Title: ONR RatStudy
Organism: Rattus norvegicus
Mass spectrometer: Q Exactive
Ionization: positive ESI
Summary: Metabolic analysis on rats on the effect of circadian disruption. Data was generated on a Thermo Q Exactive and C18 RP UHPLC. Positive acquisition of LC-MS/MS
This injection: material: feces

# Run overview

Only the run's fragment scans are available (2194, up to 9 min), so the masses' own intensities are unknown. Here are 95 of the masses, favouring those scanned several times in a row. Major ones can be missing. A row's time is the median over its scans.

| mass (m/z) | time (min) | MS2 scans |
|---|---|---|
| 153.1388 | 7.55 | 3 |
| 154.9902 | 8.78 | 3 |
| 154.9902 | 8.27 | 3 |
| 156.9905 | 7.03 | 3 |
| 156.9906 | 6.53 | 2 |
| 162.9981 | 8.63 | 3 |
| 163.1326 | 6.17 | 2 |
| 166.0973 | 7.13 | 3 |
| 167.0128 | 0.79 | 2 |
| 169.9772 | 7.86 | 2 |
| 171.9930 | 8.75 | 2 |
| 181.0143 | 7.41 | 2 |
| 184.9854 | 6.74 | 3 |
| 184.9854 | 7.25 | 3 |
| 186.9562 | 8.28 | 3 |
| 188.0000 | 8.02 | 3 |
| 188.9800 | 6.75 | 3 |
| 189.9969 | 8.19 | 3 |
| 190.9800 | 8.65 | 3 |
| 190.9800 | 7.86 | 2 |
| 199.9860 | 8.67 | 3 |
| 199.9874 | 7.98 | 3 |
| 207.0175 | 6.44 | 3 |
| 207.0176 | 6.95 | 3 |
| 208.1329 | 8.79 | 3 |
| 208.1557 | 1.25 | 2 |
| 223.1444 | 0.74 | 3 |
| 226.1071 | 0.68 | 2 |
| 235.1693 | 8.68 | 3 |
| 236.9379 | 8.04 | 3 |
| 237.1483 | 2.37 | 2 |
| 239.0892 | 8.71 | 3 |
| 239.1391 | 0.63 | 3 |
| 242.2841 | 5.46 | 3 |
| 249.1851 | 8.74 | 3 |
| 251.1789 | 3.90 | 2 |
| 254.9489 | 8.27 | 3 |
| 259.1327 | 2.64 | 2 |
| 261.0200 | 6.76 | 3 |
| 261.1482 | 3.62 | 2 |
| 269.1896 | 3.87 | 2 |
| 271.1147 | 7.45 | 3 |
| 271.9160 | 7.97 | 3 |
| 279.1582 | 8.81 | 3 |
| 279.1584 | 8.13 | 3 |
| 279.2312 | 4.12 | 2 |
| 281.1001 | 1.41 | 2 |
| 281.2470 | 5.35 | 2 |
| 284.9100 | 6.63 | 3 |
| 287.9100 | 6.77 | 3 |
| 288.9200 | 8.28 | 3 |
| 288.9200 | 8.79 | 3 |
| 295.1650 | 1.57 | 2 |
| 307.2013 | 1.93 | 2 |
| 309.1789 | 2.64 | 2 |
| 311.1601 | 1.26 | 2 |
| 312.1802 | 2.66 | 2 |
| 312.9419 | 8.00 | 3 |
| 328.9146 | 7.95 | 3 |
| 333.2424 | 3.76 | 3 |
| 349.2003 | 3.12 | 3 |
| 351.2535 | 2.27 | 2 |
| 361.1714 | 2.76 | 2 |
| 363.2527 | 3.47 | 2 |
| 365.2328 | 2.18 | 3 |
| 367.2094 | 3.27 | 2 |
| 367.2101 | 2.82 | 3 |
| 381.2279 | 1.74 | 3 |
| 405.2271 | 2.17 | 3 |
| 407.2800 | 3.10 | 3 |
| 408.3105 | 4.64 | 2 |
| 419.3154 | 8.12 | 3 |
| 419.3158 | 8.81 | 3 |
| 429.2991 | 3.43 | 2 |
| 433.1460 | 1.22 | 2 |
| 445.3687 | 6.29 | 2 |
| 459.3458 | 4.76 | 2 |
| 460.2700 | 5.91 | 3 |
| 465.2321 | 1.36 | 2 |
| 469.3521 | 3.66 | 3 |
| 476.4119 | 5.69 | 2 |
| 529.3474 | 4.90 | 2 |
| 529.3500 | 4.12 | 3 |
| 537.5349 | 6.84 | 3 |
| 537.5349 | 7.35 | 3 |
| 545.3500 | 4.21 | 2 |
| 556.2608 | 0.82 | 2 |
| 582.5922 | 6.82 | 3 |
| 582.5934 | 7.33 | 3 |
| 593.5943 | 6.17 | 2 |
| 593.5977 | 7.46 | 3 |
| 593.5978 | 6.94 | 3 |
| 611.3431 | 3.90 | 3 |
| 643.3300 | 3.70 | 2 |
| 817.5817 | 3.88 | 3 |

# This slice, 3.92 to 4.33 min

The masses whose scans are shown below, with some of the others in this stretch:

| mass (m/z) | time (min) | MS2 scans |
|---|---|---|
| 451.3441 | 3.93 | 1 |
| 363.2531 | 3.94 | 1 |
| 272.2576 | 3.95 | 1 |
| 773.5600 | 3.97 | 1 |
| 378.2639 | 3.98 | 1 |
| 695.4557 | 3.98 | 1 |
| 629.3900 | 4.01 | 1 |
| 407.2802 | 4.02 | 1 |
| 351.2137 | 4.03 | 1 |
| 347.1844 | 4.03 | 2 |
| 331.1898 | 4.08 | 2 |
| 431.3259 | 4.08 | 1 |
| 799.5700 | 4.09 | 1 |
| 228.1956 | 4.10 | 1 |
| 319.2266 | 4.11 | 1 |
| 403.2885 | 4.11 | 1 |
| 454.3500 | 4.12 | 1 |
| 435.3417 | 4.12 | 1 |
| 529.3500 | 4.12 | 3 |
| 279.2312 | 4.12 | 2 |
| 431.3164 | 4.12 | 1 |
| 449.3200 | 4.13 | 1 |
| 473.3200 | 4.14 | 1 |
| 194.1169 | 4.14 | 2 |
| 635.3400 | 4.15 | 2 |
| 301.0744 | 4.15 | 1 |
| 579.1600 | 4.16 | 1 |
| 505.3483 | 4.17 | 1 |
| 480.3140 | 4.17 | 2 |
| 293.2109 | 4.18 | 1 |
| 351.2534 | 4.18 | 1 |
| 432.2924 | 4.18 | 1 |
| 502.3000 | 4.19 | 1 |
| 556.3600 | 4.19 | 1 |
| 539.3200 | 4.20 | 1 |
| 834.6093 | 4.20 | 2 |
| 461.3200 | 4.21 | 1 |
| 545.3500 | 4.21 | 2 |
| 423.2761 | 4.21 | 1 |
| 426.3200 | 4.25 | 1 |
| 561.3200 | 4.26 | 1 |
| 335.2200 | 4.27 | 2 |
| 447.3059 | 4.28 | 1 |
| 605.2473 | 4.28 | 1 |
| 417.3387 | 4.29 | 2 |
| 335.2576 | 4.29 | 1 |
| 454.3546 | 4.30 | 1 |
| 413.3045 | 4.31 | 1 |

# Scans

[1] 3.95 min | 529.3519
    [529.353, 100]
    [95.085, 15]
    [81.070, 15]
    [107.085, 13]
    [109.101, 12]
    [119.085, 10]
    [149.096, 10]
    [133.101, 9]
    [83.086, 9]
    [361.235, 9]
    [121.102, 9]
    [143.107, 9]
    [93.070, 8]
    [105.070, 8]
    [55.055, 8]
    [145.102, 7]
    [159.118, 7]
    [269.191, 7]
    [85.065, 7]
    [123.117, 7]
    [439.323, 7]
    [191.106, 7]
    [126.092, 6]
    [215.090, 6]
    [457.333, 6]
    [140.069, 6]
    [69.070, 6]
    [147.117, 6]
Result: Likely formula C30H50O6 ([M+Na]+, ion C30H50NaO6+). A better scan would help confirm this. Confidence 0.77.
Peak formulas, by exact mass:
- 55.055 = C4H7+
- 69.070 = C5H9+
- 81.070 = C6H9+
- 83.086 = C6H11+
- 85.065 = C5H9O+
- 93.070 = C7H9+
- 95.085 = C7H11+
- 105.070 = C8H9+
- 107.085 = C8H11+
- 109.101 = C8H13+
- 119.085 = C9H11+
- 123.117 = C9H15+
- 133.101 = C10H13+
- 143.107 = C8H15O2+
- 145.102 = C11H13+
- 147.117 = C11H15+
- 149.096 = C10H13O+
- 159.118 = C12H15+
- 191.106 = C12H15O2+
- 269.191 = C19H25O+
- 439.323 = C29H43O3+
- 457.333 = C29H45O4+
- 529.353 = precursor

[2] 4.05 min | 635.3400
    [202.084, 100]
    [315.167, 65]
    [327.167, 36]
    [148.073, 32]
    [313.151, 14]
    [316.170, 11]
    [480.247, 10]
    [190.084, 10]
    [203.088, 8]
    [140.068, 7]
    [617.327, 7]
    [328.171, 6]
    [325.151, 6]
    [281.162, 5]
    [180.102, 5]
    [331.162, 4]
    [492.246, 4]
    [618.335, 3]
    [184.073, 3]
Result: Ion formula probably C33H48N4NaO7+. Confidence 0.69.
Peak formulas, by exact mass:
- 140.068 = C5H11NNaO2+
- 148.073 = C7H11NNaO+
- 180.102 = C10H14NO2+
- 190.084 = C9H13NNaO2+
- 202.084 = C10H13NNaO2+
- 492.246 = C26H35N3NaO5+
- 617.327 = C33H46N4NaO6+ (H2O lost)

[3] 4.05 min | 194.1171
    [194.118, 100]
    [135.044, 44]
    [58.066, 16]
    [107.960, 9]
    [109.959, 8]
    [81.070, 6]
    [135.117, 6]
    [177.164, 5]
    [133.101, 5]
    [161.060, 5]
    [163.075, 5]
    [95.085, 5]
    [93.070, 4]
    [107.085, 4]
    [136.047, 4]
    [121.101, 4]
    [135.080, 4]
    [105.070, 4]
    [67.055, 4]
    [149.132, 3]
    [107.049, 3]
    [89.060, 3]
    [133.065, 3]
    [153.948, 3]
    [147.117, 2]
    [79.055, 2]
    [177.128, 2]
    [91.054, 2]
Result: Likely formula C11H15NO2 ([M+H]+, ion C11H16NO2+). Confidence 0.85.
Peak formulas, by exact mass:
- 58.066 = C3H8N+
- 67.055 = C5H7+
- 79.055 = C6H7+
- 81.070 = C6H9+
- 91.054 = C7H7+
- 93.070 = C7H9+
- 95.085 = C7H11+ (C4H5NO2 lost)
- 105.070 = C8H9+ (C3H7NO2 lost)
- 107.049 = C7H7O+ (C4H9NO lost)
- 107.085 = C8H11+ (C3H5NO2 lost)
- 133.065 = C9H9O+ (C2H7NO lost)
- 133.101 = C10H13+ (CH3NO2 lost)
- 135.044 = C8H7O2+ (C3H9N lost)
- 135.080 = C9H11O+ (C2H5NO lost)
- 135.117 = C10H15+ (CHNO2 lost)
- 163.075 = C10H11O2+ (CH5N lost)
- 194.118 = precursor

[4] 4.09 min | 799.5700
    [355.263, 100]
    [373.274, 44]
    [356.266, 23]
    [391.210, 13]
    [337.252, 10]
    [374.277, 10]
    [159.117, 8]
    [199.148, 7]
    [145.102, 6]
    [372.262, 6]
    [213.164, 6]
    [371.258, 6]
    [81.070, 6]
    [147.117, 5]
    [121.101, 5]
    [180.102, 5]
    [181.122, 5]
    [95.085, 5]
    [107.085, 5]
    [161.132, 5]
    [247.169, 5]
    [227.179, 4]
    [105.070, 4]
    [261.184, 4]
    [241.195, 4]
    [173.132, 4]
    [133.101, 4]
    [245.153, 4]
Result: The ion is C48H79O9+. Another ion of the same compound would help confirm this. Confidence 0.91.
Peak formulas, by exact mass:
- 81.070 = C6H9+
- 95.085 = C7H11+
- 105.070 = C8H9+
- 107.085 = C8H11+
- 133.101 = C10H13+
- 145.102 = C11H13+
- 147.117 = C11H15+
- 159.117 = C12H15+
- 161.132 = C12H17+
- 173.132 = C13H17+
- 181.122 = C11H17O2+
- 199.148 = C15H19+
- 213.164 = C16H21+
- 227.179 = C17H23+
- 241.195 = C18H25+
- 247.169 = C16H23O2+
- 261.184 = C17H25O2+
- 337.252 = C24H33O+
- 355.263 = C24H35O2+
- 371.258 = C24H35O3+
- 373.274 = C24H37O3+
- 391.210 = C22H31O6+

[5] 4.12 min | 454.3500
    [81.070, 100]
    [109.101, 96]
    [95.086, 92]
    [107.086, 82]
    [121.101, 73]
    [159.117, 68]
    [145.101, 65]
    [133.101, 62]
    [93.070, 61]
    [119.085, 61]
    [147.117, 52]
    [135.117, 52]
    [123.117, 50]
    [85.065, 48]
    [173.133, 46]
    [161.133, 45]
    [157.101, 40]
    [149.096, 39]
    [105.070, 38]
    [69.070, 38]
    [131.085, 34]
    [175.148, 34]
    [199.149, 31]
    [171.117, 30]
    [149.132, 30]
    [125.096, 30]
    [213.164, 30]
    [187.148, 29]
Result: Likely formula C26H44O5 ([M+NH4]+, ion C26H48NO5+). Confidence 0.88.
Peak formulas, by exact mass:
- 69.070 = C5H9+
- 81.070 = C6H9+
- 85.065 = C5H9O+
- 93.070 = C7H9+
- 95.086 = C7H11+
- 105.070 = C8H9+
- 107.086 = C8H11+
- 109.101 = C8H13+
- 119.085 = C9H11+
- 123.117 = C9H15+
- 125.096 = C8H13O+
- 131.085 = C10H11+
- 133.101 = C10H13+
- 135.117 = C10H15+
- 145.101 = C11H13+
- 147.117 = C11H15+
- 149.096 = C10H13O+
- 149.132 = C11H17+
- 157.101 = C12H13+
- 159.117 = C12H15+
- 161.133 = C12H17+
- 171.117 = C13H15+
- 173.133 = C13H17+
- 175.148 = C13H19+
- 187.148 = C14H19+
- 199.149 = C15H19+
- 213.164 = C16H21+

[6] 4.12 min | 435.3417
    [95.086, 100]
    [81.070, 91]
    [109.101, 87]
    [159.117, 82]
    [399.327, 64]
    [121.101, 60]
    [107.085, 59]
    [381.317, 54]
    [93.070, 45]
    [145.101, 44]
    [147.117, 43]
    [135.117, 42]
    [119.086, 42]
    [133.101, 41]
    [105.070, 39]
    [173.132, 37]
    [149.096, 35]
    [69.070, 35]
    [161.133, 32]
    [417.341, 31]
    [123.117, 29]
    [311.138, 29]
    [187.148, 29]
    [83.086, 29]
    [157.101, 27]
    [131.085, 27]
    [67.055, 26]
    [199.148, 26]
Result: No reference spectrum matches. No formula scored well. Small ions: 161.133 C12H17+, 159.117 C12H15+, 157.101 C12H13+, 147.117 C11H15+, 145.101 C11H13+, 135.117 C10H15+, 133.101 C10H13+, 131.085 C10H11+, 123.117 C9H15+, 119.086 C9H11+, 109.101 C8H13+, 107.085 C8H11+, 105.070 C8H9+, 95.086 C7H11+, 93.070 C7H9+, 83.086 C6H11+, 81.070 C6H9+, 69.070 C5H9+, 67.055 C5H7+.

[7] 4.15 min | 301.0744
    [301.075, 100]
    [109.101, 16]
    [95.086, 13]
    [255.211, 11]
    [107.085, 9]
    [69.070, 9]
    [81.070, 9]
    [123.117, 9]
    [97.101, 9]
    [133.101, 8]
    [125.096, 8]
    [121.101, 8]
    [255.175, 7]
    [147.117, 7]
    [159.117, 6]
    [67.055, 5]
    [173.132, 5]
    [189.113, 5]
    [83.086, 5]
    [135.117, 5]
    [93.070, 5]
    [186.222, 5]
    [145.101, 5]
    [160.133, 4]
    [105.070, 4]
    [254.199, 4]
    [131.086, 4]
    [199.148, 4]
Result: Ion formula probably C18H15NaOP+. Another ion of the same compound would help confirm this.

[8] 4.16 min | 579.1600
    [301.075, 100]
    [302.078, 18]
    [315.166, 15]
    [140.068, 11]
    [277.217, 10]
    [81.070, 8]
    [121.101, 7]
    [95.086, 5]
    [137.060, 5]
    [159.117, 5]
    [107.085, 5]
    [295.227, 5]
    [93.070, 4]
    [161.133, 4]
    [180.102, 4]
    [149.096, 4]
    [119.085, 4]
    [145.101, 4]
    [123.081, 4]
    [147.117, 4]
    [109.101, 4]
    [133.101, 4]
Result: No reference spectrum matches. No formula scored well. Small ions: 95.086 C7H11+, 81.070 C6H9+.

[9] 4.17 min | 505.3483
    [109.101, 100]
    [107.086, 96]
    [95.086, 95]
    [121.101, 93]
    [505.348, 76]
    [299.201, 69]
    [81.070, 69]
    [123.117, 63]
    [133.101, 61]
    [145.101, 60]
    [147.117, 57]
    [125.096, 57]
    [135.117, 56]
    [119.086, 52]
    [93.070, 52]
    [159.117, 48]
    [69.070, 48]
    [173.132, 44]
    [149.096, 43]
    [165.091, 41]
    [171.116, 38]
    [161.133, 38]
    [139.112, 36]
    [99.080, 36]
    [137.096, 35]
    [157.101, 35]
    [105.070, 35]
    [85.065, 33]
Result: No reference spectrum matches. Candidate ion formulas, none certain: C25H49N2O8+, score 0.16. Small ions: 173.132 C13H17+, 161.133 C12H17+, 159.117 C12H15+, 157.101 C12H13+, 147.117 C11H15+, 145.101 C11H13+, 135.117 C10H15+, 133.101 C10H13+, 123.117 C9H15+, 119.086 C9H11+, 109.101 C8H13+, 107.086 C8H11+, 105.070 C8H9+, 95.086 C7H11+, 93.070 C7H9+, 81.070 C6H9+, 69.070 C5H9+.

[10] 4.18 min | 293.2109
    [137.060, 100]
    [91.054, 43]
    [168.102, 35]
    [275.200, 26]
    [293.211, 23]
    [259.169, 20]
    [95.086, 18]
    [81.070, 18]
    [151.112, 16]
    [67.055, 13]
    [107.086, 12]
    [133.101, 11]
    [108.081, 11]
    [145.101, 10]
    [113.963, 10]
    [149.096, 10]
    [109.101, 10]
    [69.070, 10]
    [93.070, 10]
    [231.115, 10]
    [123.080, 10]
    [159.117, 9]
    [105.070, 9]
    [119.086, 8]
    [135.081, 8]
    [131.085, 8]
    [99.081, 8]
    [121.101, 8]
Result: The ion is C18H29O3+. Confidence 0.99.
Peak formulas, by exact mass:
- 67.055 = C5H7+
- 69.070 = C5H9+
- 81.070 = C6H9+
- 91.054 = C7H7+
- 93.070 = C7H9+
- 95.086 = C7H11+
- 99.081 = C6H11O+
- 105.070 = C8H9+
- 107.086 = C8H11+
- 109.101 = C8H13+
- 119.086 = C9H11+
- 123.080 = C8H11O+
- 131.085 = C10H11+
- 133.101 = C10H13+
- 135.081 = C9H11O+
- 137.060 = C8H9O2+
- 145.101 = C11H13+
- 149.096 = C10H13O+
- 151.112 = C10H15O+
- 159.117 = C12H15+
- 259.169 = C17H23O2+
- 275.200 = C18H27O2+ (H2O lost)
- 293.211 = precursor

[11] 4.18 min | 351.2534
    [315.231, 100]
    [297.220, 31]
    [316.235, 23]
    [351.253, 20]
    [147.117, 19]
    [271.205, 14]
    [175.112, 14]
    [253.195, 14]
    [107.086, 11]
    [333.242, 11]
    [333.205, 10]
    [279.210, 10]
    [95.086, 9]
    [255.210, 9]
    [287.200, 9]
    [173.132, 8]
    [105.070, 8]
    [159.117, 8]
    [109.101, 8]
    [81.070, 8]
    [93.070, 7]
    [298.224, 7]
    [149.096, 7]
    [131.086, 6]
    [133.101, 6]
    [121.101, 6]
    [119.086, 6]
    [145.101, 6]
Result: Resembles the [M+H-H2O]+ spectrum of 5beta-Bufol (CC(CCCC(C)(O)CO)C1CCC2C3C(O)CC4CC(O)CCC4(C)C3CC(O)C12C, m/z 435.3469); the precursor differs by -C6H12. Ion formula C21H35O4+. The formula is firmer than the structure.
Peak formulas, by exact mass:
- 95.086 = C7H11+
- 105.070 = C8H9+
- 107.086 = C8H11+
- 109.101 = C8H13+
- 119.086 = C9H11+
- 131.086 = C10H11+
- 133.101 = C10H13+
- 145.101 = C11H13+
- 147.117 = C11H15+
- 149.096 = C10H13O+
- 159.117 = C12H15+
- 173.132 = C13H17+
- 253.195 = C19H25+
- 255.210 = C19H27+
- 271.205 = C19H27O+
- 279.210 = C21H27+
- 297.220 = C21H29O+ (3 H2O lost)
- 315.231 = C21H31O2+ (2 H2O lost)
- 333.242 = C21H33O3+ (H2O lost)
- 351.253 = precursor

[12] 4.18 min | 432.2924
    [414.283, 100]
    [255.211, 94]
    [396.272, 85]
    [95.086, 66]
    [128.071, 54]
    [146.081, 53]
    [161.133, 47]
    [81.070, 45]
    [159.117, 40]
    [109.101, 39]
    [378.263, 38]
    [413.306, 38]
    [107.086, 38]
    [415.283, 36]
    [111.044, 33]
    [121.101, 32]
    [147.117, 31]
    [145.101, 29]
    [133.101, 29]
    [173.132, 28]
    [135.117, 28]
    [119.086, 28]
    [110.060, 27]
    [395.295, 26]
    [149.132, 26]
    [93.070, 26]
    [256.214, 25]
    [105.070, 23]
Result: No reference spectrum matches. Candidate ion formulas, none certain: C22H42NO7+, score 0.62. The first would be C22H41NO7 as [M+H]+. If C22H42NO7+: fragment formulas: 414.283 C22H40NO6+, 396.272 C22H38NO5+, 378.263 C22H36NO4+, 255.211 C19H27+, 173.132 C13H17+, 161.133 C12H17+, 159.117 C12H15+, 149.132 C11H17+, 147.117 C11H15+, 146.081 C6H12NO3+, 145.101 C11H13+, 135.117 C10H15+, 133.101 C10H13+, 128.071 C6H10NO2+, 119.086 C9H11+, 111.044 C6H7O2+, 110.060 C6H8NO+, 109.101 C8H13+, 107.086 C8H11+, 105.070 C8H9+, 95.086 C7H11+, 93.070 C7H9+, 81.070 C6H9+. Losses from the precursor: H2O to 414.283, 2 H2O to 396.272, 3 H2O to 378.263.

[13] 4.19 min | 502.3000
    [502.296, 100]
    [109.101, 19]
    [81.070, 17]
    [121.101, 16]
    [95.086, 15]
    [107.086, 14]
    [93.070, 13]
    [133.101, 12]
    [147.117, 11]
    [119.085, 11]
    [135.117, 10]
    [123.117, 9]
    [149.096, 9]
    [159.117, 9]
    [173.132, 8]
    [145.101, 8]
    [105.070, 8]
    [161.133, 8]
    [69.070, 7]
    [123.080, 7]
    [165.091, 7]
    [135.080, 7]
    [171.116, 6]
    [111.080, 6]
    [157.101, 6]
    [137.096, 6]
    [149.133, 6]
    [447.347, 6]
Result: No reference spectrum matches. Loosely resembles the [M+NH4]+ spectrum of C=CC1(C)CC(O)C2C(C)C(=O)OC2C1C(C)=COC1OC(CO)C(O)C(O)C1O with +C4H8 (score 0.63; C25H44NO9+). Candidate ion formulas, none certain: C25H44NO9+, score 0.39. Small ions: 173.132 C13H17+, 161.133 C12H17+, 159.117 C12H15+, 157.101 C12H13+, 149.133 C11H17+, 147.117 C11H15+, 145.101 C11H13+, 135.117 C10H15+, 133.101 C10H13+, 123.117 C9H15+, 119.085 C9H11+, 109.101 C8H13+, 107.086 C8H11+, 105.070 C8H9+, 95.086 C7H11+, 93.070 C7H9+, 81.070 C6H9+, 69.070 C5H9+.

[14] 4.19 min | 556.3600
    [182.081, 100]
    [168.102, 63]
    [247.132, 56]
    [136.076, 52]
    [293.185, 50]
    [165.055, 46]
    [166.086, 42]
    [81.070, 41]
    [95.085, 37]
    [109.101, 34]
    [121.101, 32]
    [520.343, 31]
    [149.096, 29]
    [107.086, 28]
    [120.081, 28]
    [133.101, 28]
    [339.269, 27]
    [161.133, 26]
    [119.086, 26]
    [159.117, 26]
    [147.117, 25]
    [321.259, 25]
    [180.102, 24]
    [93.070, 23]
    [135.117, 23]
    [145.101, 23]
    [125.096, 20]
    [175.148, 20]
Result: Ion formula probably C33H50NO6+. Confidence 0.56.
Peak formulas, by exact mass:
- 81.070 = C6H9+
- 93.070 = C7H9+
- 95.085 = C7H11+
- 107.086 = C8H11+
- 109.101 = C8H13+
- 119.086 = C9H11+
- 120.081 = C8H10N+
- 125.096 = C8H13O+
- 133.101 = C10H13+
- 135.117 = C10H15+
- 136.076 = C8H10NO+
- 145.101 = C11H13+
- 147.117 = C11H15+
- 149.096 = C10H13O+
- 159.117 = C12H15+
- 161.133 = C12H17+
- 165.055 = C9H9O3+
- 166.086 = C9H12NO2+
- 168.102 = C9H14NO2+
- 175.148 = C13H19+
- 180.102 = C10H14NO2+
- 182.081 = C9H12NO3+
- 247.132 = C15H19O3+
- 321.259 = C24H33+
- 339.269 = C24H35O+
- 520.343 = C33H46NO4+ (2 H2O lost)

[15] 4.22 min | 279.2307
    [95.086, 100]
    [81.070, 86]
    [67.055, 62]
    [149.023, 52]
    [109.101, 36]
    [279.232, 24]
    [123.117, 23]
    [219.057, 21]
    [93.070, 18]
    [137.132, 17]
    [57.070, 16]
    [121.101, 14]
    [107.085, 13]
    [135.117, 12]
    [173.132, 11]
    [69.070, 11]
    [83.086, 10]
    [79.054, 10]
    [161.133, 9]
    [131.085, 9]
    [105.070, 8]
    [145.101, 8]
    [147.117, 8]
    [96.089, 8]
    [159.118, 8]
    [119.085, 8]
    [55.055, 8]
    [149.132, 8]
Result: The ion is C18H31O2+. Confidence 1.00. Likely class: Fatty Acyls.
Peak formulas, by exact mass:
- 55.055 = C4H7+
- 57.070 = C4H9+
- 67.055 = C5H7+
- 69.070 = C5H9+
- 79.054 = C6H7+
- 81.070 = C6H9+
- 83.086 = C6H11+
- 93.070 = C7H9+
- 95.086 = C7H11+
- 105.070 = C8H9+
- 107.085 = C8H11+
- 109.101 = C8H13+
- 119.085 = C9H11+
- 123.117 = C9H15+
- 131.085 = C10H11+
- 135.117 = C10H15+
- 137.132 = C10H17+
- 145.101 = C11H13+
- 147.117 = C11H15+
- 149.132 = C11H17+
- 161.133 = C12H17+
- 279.232 = precursor

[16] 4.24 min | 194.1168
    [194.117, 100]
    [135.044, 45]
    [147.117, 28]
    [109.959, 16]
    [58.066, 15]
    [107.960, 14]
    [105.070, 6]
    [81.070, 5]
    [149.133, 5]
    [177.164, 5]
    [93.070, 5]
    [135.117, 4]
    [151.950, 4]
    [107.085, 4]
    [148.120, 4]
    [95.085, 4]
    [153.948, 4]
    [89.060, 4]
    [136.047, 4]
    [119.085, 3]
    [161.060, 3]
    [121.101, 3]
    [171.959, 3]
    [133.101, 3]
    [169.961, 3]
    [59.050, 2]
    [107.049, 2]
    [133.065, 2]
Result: Likely formula C11H15NO2 ([M+H]+, ion C11H16NO2+). Confidence 0.76.
Peak formulas, by exact mass:
- 58.066 = C3H8N+
- 59.050 = C3H7O+
- 81.070 = C6H9+
- 93.070 = C7H9+
- 95.085 = C7H11+ (C4H5NO2 lost)
- 105.070 = C8H9+ (C3H7NO2 lost)
- 107.049 = C7H7O+ (C4H9NO lost)
- 107.085 = C8H11+ (C3H5NO2 lost)
- 119.085 = C9H11+ (C2H5NO2 lost)
- 133.065 = C9H9O+ (C2H7NO lost)
- 133.101 = C10H13+ (CH3NO2 lost)
- 135.044 = C8H7O2+ (C3H9N lost)
- 135.117 = C10H15+ (CHNO2 lost)
- 194.117 = precursor

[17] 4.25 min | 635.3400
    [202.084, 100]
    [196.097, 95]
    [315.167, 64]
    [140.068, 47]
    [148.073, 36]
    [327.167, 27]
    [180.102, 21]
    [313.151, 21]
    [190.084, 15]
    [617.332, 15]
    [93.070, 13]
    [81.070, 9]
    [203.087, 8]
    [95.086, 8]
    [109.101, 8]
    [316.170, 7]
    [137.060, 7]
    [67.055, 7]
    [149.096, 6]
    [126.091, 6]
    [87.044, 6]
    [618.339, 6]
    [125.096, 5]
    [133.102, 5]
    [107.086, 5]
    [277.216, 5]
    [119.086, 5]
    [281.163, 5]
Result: Ion formula probably C33H48N4NaO7+. Confidence 0.69.
Peak formulas, by exact mass:
- 67.055 = C5H7+
- 81.070 = C6H9+
- 87.044 = C4H7O2+
- 93.070 = C7H9+
- 95.086 = C7H11+
- 107.086 = C8H11+
- 109.101 = C8H13+
- 119.086 = C9H11+
- 125.096 = C8H13O+
- 126.091 = C7H12NO+
- 133.102 = C10H13+
- 137.060 = C8H9O2+
- 140.068 = C5H11NNaO2+
- 148.073 = C7H11NNaO+
- 149.096 = C10H13O+
- 180.102 = C10H14NO2+
- 196.097 = C10H14NO3+
- 617.332 = C33H46N4NaO6+ (H2O lost)

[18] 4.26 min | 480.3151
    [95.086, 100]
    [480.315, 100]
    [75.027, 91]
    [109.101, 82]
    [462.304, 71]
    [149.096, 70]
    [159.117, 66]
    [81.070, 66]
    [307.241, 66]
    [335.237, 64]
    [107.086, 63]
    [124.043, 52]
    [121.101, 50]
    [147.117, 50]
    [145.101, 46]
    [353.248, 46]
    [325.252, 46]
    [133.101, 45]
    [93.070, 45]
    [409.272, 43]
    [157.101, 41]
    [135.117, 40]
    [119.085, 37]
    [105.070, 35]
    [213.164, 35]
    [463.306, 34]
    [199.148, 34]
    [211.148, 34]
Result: Ion formula probably C27H46NO4S+. Confidence 0.70.
Peak formulas, by exact mass:
- 75.027 = C3H7S+
- 81.070 = C6H9+
- 93.070 = C7H9+
- 95.086 = C7H11+
- 105.070 = C8H9+
- 107.086 = C8H11+
- 109.101 = C8H13+
- 119.085 = C9H11+
- 124.043 = C3H10NO2S+
- 133.101 = C10H13+
- 135.117 = C10H15+
- 145.101 = C11H13+
- 147.117 = C11H15+
- 149.096 = C10H13O+
- 157.101 = C12H13+
- 159.117 = C12H15+
- 199.148 = C15H19+
- 211.148 = C16H19+
- 213.164 = C16H21+
- 325.252 = C23H33O+
- 335.237 = C24H31O+
- 353.248 = C24H33O2+
- 462.304 = C27H44NO3S+ (H2O lost)
- 480.315 = precursor
Structure candidates for C27H45NO4S [M+H]+, most likely first:
- CSCCNC(=O)CCC(C)C1CCC2C3C(=O)C(O)C4CC(O)CCC4(C)C3CCC12C (in silico): 0.10
- not listed: 0.90

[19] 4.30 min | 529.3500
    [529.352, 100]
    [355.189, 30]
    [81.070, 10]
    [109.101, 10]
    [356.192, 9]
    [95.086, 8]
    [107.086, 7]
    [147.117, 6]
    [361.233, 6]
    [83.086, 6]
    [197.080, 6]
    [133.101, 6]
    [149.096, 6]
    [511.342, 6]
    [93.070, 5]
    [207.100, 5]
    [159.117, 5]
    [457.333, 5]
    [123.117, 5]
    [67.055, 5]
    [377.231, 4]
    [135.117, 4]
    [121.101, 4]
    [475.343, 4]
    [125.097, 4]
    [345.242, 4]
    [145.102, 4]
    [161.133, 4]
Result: Likely formula C30H50O6 ([M+Na]+, ion C30H50NaO6+). Confidence 0.89.
Peak formulas, by exact mass:
- 67.055 = C5H7+
- 81.070 = C6H9+
- 83.086 = C6H11+
- 93.070 = C7H9+
- 95.086 = C7H11+
- 107.086 = C8H11+
- 109.101 = C8H13+
- 123.117 = C9H15+
- 125.097 = C8H13O+
- 133.101 = C10H13+
- 135.117 = C10H15+
- 145.102 = C11H13+
- 147.117 = C11H15+
- 149.096 = C10H13O+
- 159.117 = C12H15+
- 161.133 = C12H17+
- 355.189 = C20H28NaO4+
- 361.233 = C20H34NaO4+
- 457.333 = C29H45O4+
- 475.343 = C29H47O5+ (CH3NaO lost)
- 511.342 = C30H48NaO5+ (H2O lost)
- 529.352 = precursor

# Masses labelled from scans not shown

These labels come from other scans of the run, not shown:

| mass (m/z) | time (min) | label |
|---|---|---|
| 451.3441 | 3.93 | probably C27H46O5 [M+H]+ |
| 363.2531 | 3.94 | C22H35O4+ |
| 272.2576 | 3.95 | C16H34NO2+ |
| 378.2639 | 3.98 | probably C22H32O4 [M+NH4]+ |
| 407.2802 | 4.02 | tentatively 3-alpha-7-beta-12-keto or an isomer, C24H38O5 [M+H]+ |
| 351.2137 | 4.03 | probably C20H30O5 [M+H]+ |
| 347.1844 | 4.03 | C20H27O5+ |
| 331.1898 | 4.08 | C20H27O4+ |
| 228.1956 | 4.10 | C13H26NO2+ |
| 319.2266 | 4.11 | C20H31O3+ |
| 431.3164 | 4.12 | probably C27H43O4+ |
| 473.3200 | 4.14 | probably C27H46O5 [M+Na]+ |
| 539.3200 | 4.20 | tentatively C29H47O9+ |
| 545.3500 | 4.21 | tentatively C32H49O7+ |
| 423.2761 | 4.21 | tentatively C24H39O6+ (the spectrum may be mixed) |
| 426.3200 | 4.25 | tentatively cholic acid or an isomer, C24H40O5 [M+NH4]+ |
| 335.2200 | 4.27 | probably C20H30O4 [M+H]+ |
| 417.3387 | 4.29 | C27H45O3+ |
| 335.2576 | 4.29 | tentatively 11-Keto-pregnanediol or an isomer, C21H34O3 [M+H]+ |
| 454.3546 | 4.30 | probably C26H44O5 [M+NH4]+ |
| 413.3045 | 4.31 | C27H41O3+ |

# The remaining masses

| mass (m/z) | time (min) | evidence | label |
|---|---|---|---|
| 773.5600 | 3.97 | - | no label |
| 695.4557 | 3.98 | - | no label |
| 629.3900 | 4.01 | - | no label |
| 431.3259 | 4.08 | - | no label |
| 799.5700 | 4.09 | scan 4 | probably C48H79O9+ |
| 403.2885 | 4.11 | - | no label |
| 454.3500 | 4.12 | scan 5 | probably C26H44O5 [M+NH4]+ |
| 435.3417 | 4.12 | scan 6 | no label |
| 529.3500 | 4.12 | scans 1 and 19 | probably C30H50O6 [M+Na]+ |
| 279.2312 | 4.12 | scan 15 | C18H31O2+ |
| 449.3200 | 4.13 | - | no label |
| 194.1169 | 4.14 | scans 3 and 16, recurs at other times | probably C11H15NO2 [M+H]+ (perhaps background, or a peak's tail) |
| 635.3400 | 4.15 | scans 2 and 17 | tentatively C33H48N4NaO7+ |
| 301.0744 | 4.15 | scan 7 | tentatively C18H15NaOP+ |
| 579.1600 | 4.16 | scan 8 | no label |
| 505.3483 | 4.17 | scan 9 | no label |
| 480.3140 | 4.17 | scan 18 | tentatively C27H46NO4S+ |
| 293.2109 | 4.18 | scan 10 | C18H29O3+ |
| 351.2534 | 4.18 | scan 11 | C21H35O4+ |
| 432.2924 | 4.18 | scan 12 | no label |
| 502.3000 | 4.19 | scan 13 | no label |
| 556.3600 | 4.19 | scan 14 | tentatively C33H50NO6+ |
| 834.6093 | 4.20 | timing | probably [2M+NH4]+ of the molecule that gives 426.3200 (tentatively cholic acid or an isomer) |
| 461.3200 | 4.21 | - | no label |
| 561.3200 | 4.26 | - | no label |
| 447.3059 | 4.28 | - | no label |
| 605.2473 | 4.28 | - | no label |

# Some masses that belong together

- At 4.25 min, 2 masses probably come from one molecule, tentatively cholic acid or an isomer (C24H40O5): 426.3200 [M+NH4]+ and 834.6093 [2M+NH4]+.